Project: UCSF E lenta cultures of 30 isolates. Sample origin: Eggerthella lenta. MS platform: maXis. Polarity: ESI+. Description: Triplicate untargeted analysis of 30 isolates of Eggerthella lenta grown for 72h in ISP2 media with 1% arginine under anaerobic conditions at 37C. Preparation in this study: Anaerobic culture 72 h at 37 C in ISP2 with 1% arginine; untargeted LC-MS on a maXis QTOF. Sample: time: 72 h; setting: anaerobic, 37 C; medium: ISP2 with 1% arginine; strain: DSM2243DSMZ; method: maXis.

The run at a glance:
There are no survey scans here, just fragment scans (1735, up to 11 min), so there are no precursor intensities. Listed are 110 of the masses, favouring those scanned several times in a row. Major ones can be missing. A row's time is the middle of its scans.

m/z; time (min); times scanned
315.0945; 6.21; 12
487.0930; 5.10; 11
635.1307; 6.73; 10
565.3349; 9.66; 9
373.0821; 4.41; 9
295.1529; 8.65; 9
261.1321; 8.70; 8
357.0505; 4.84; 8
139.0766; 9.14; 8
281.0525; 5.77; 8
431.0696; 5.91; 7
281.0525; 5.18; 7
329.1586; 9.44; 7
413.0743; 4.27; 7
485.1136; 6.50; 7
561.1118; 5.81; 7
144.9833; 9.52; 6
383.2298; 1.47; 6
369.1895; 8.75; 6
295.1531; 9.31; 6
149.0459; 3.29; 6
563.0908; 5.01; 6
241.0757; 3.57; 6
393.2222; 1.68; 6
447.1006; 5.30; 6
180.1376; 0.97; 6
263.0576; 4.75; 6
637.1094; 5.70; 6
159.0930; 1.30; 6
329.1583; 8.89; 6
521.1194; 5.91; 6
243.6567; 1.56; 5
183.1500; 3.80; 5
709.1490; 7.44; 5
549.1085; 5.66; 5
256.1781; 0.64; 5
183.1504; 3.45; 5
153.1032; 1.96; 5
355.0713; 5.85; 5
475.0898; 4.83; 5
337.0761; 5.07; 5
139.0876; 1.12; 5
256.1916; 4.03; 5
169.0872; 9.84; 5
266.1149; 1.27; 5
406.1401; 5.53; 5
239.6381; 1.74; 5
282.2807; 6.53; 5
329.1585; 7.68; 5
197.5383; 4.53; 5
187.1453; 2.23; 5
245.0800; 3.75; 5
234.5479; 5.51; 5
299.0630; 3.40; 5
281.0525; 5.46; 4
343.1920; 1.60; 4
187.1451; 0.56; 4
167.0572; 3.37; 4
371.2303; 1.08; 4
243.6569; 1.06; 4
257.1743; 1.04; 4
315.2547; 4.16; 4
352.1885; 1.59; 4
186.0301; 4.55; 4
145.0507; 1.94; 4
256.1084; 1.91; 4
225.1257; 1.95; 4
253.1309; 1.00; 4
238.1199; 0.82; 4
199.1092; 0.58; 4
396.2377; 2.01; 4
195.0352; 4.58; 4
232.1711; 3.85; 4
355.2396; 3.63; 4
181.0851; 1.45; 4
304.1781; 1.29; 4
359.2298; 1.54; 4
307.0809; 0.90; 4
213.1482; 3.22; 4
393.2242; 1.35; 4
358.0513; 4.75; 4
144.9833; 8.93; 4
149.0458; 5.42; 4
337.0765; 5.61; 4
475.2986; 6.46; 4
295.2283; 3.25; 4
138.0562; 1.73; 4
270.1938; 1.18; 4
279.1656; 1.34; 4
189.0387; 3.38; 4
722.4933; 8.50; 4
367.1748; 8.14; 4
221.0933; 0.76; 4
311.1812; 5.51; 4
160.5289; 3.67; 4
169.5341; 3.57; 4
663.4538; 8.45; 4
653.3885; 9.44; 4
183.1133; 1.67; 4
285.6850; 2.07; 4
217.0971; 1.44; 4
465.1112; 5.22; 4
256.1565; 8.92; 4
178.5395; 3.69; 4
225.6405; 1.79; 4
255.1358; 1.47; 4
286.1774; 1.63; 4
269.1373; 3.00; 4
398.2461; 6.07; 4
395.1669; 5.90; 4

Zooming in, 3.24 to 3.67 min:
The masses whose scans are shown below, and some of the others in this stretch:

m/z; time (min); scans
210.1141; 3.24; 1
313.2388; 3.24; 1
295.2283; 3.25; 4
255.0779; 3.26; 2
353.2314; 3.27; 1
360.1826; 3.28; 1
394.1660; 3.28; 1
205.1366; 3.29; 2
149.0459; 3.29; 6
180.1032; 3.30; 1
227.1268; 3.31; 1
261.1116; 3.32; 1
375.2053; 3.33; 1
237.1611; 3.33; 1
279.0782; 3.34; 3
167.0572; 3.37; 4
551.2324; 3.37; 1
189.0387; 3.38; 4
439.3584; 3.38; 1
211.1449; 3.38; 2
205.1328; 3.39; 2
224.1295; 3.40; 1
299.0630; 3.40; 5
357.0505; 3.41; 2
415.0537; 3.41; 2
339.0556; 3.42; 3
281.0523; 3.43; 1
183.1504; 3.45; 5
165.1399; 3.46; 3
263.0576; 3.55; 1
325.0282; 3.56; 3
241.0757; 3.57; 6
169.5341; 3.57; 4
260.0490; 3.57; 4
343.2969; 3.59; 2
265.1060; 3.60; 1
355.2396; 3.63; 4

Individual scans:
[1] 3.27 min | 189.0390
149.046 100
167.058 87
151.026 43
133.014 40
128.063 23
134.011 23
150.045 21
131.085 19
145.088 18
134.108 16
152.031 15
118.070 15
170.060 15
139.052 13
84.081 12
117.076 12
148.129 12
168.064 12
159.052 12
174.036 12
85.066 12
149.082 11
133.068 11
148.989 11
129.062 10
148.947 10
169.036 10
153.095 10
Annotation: Ion formula probably C6H6N4NaO2+. Much of the strong signal is not assigned to this ion.

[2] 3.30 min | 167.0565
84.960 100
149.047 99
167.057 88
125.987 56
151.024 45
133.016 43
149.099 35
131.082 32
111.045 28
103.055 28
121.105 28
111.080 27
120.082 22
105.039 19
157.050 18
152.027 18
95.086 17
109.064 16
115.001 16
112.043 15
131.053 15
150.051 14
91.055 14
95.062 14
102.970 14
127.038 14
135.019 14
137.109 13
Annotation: Mass differences fit H2O to 149.047. Low-mass fragments fit 111.045 C6H7O2+, 103.055 C8H7+.

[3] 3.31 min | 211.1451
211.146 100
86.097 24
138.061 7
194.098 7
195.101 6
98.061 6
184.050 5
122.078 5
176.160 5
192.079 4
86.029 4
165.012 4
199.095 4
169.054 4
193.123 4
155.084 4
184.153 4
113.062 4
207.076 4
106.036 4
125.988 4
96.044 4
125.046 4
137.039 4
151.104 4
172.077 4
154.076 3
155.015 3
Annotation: Ion formula probably C11H19N2O2+.

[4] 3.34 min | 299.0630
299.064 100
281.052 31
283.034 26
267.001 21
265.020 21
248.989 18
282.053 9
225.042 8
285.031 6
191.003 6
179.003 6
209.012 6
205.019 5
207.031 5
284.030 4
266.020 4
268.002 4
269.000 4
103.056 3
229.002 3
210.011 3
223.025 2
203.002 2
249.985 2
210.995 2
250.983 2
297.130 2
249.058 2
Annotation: Reads as siloxane background ion.

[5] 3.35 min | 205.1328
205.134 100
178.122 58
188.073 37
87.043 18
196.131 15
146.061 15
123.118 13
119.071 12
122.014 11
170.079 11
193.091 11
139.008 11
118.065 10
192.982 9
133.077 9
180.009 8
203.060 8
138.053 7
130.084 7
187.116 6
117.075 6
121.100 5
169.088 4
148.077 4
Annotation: Mass differences fit HCN to 178.122. Low-mass fragments fit 118.065 C8H8N+.

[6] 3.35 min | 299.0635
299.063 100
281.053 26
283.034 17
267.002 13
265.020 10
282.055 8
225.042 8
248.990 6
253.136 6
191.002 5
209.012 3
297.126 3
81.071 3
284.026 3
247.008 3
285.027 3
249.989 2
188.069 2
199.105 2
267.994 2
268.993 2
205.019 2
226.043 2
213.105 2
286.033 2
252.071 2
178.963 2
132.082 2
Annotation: Reads as siloxane background ion.

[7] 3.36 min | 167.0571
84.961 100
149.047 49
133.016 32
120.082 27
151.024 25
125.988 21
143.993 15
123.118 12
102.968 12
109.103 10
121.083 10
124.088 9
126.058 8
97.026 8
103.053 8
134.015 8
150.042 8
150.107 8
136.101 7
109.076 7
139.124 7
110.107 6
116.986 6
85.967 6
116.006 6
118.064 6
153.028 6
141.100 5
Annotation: Ion formula probably C6H7N4O2+. The call may need more than this one scan. Much of the strong signal is not assigned to this ion.

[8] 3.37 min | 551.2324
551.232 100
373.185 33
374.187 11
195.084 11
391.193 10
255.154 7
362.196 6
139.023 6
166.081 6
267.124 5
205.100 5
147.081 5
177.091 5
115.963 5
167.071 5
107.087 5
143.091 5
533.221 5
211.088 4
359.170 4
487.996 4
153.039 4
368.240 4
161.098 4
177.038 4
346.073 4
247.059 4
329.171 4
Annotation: Best formula C27H28F2N8O3 as [M+H]+; not identified further.
Peak assignments: 107.087: C5H12FO+ | 139.023: C7H3F2N+• | 161.098: C8H14FO2+ | 167.071: C9H11O3+ | 177.038: C10H5F2N+• | 177.091: C11H13O2+ | 195.084: C8H13F2O3+ | 205.100: C8H14FN2O3+ | 247.059: C9H7N6O3+ | 255.154: C18H20F+ | 533.221: C27H27F2N8O2+ | 551.232: C27H29F2N8O3+ precursor

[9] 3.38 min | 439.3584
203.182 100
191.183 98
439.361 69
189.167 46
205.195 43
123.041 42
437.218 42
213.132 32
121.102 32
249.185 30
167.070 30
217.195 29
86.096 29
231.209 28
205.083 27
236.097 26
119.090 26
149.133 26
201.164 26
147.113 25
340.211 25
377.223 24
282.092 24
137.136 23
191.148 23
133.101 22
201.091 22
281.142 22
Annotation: Low-mass fragments fit 149.133 C11H17+, 147.113 C6H15N2O2+, 133.101 C10H13+, 121.102 C9H13+, 86.096 C5H12N+. Often a marker: 86.096 (leucine or isoleucine immonium); isomers are possible.

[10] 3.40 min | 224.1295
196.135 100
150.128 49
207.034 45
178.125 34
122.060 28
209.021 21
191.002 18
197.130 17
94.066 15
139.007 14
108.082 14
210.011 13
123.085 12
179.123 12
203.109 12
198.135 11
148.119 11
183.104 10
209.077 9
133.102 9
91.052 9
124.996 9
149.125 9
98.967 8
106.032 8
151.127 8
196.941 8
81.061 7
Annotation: The ion is C12H18NO3+. A better scan would help confirm this.

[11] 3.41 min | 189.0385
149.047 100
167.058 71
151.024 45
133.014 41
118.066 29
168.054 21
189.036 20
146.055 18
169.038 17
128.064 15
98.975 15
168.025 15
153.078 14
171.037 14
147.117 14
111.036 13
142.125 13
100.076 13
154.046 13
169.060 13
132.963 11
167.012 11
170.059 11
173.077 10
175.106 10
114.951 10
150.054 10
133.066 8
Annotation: No confident match or formula.

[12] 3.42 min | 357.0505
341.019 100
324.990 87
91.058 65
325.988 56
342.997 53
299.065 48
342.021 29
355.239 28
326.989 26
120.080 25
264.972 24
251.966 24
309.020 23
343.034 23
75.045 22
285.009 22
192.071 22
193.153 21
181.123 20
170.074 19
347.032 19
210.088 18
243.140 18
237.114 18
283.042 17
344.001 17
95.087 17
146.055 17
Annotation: Low-mass fragments fit 120.080 C8H10N+, 75.045 C3H7O2+. Often a marker: 120.080 (phenylalanine immonium); isomers are possible.

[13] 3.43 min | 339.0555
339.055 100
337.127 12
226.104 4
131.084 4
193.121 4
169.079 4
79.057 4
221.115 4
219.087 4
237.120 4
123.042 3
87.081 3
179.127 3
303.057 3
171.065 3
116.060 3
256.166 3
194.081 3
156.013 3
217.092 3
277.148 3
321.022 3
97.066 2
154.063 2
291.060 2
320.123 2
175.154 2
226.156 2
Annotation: Low-mass fragments fit 87.081 C5H11O+.

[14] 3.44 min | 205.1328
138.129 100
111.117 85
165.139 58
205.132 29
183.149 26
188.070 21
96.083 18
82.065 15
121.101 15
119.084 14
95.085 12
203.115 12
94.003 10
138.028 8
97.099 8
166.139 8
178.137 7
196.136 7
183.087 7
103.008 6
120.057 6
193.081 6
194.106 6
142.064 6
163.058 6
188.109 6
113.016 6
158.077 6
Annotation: Tentative formulas, best first: C12H17N2O+, score 0.55. If right, neutral C12H16N2O, [M+H]+. Assuming C12H17N2O+: assigned product ions: 138.129 C9H16N+, 121.101 C9H13+, 111.117 C8H15+, 95.085 C7H11+, 82.065 C5H8N+.

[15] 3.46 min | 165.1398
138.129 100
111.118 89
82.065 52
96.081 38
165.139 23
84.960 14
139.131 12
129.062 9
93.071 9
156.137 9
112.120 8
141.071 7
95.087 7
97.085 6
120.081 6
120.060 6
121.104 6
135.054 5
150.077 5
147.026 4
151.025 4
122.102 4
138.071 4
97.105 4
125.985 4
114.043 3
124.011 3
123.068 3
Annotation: C10H17N2+; most likely C10H16N2 as [M+H]+. No structure assigned.
Peak assignments: 82.065: C5H8N+ | 93.071: C7H9+ | 96.081: C6H10N+ | 111.118: C8H15+ | 120.081: C8H10N+ | 138.129: C9H16N+ | 165.139: C10H17N2+ precursor

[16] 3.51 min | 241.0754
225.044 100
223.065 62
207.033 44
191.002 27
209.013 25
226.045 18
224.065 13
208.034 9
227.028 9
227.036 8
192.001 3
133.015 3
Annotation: Reads as siloxane background ion.

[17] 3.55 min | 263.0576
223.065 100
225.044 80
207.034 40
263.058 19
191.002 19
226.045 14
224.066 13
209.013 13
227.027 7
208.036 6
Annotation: Reads as siloxane background ion.

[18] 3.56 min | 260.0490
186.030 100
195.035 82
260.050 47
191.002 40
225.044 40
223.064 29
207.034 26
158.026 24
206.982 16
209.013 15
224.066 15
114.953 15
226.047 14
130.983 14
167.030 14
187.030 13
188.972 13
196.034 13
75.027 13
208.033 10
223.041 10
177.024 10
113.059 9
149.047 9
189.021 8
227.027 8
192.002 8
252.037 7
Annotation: Reads as metal adduct ion.

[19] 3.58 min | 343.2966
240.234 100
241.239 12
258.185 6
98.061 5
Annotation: The ion is C19H39N2O3+. Class: Carboxylic acids and derivatives.
Peak assignments: 98.061: C5H8NO+ | 240.234: C15H30NO+

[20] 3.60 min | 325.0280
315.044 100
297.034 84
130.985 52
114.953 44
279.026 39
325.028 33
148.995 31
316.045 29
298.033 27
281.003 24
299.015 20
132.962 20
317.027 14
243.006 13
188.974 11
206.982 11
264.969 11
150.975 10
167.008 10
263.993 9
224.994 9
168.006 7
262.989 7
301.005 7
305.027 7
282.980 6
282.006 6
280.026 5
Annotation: Likely calcium adduct ion: CaC9H17O8S+.

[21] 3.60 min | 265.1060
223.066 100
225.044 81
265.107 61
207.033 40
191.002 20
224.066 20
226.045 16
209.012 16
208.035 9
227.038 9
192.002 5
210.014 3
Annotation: Reads as siloxane background ion.

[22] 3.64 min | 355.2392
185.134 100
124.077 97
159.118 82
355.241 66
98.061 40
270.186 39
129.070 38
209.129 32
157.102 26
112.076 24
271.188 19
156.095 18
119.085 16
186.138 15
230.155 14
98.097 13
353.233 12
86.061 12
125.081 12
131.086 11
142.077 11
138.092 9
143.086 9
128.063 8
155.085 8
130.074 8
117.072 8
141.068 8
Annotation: Ion formula probably C22H31N2O2+.
Peak assignments: 86.061: C4H8NO+ | 98.061: C5H8NO+ | 98.097: C6H12N+ | 112.076: C6H10NO+ | 119.085: C9H11+ | 124.077: C7H10NO+ | 129.070: C10H9+ | 131.086: C10H11+ | 138.092: C8H12NO+ | 142.077: C11H10+• | 143.086: C11H11+ | 155.085: C12H11+ | 156.095: C12H12+• | 157.102: C12H13+ | 159.118: C12H15+ | 185.134: C14H17+ | 209.129: C11H17N2O2+ | 230.155: C15H20NO+ | 270.186: C18H24NO+ | 355.241: C22H31N2O2+ precursor

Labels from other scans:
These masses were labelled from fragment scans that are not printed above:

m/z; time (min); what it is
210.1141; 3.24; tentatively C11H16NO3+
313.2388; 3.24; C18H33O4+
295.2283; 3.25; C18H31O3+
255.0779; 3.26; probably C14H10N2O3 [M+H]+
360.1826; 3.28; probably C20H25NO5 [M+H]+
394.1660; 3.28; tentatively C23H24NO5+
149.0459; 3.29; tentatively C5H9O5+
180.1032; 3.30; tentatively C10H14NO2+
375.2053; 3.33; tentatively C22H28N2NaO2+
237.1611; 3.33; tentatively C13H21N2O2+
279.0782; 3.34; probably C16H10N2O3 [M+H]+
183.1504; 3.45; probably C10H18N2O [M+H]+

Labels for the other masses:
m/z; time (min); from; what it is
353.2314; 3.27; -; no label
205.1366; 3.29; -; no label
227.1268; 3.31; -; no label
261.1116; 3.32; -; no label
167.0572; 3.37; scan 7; tentatively C6H7N4O2+ (the spectrum may be mixed)
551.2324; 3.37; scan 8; probably C27H28F2N8O3 [M+H]+
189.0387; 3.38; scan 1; tentatively C6H6N4NaO2+ (the spectrum may be mixed)
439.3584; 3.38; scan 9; no label
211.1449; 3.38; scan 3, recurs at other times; tentatively C11H19N2O2+ (perhaps background, or a peak's tail)
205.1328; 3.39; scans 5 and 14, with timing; probably [M+Na]+ of the molecule that gives 183.1504 (C10H18N2O)
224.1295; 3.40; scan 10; probably C12H18NO3+
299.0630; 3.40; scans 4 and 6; probably a siloxane background ion
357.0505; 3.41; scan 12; no label
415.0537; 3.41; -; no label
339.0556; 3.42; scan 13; no label
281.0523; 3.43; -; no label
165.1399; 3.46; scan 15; probably C10H16N2 [M+H]+
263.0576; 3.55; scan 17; probably a siloxane background ion
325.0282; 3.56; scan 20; probably a calcium adduct ion
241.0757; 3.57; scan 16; probably a siloxane background ion
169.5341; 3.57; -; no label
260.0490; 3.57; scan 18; probably a metal adduct ion
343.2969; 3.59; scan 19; C19H39N2O3+
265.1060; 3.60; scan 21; probably a siloxane background ion
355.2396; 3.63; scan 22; tentatively C22H31N2O2+

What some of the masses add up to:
- At 3.45 min, 2 masses probably come from one molecule, C10H18N2O: 183.1504 [M+H]+ and 205.1328 [M+Na]+.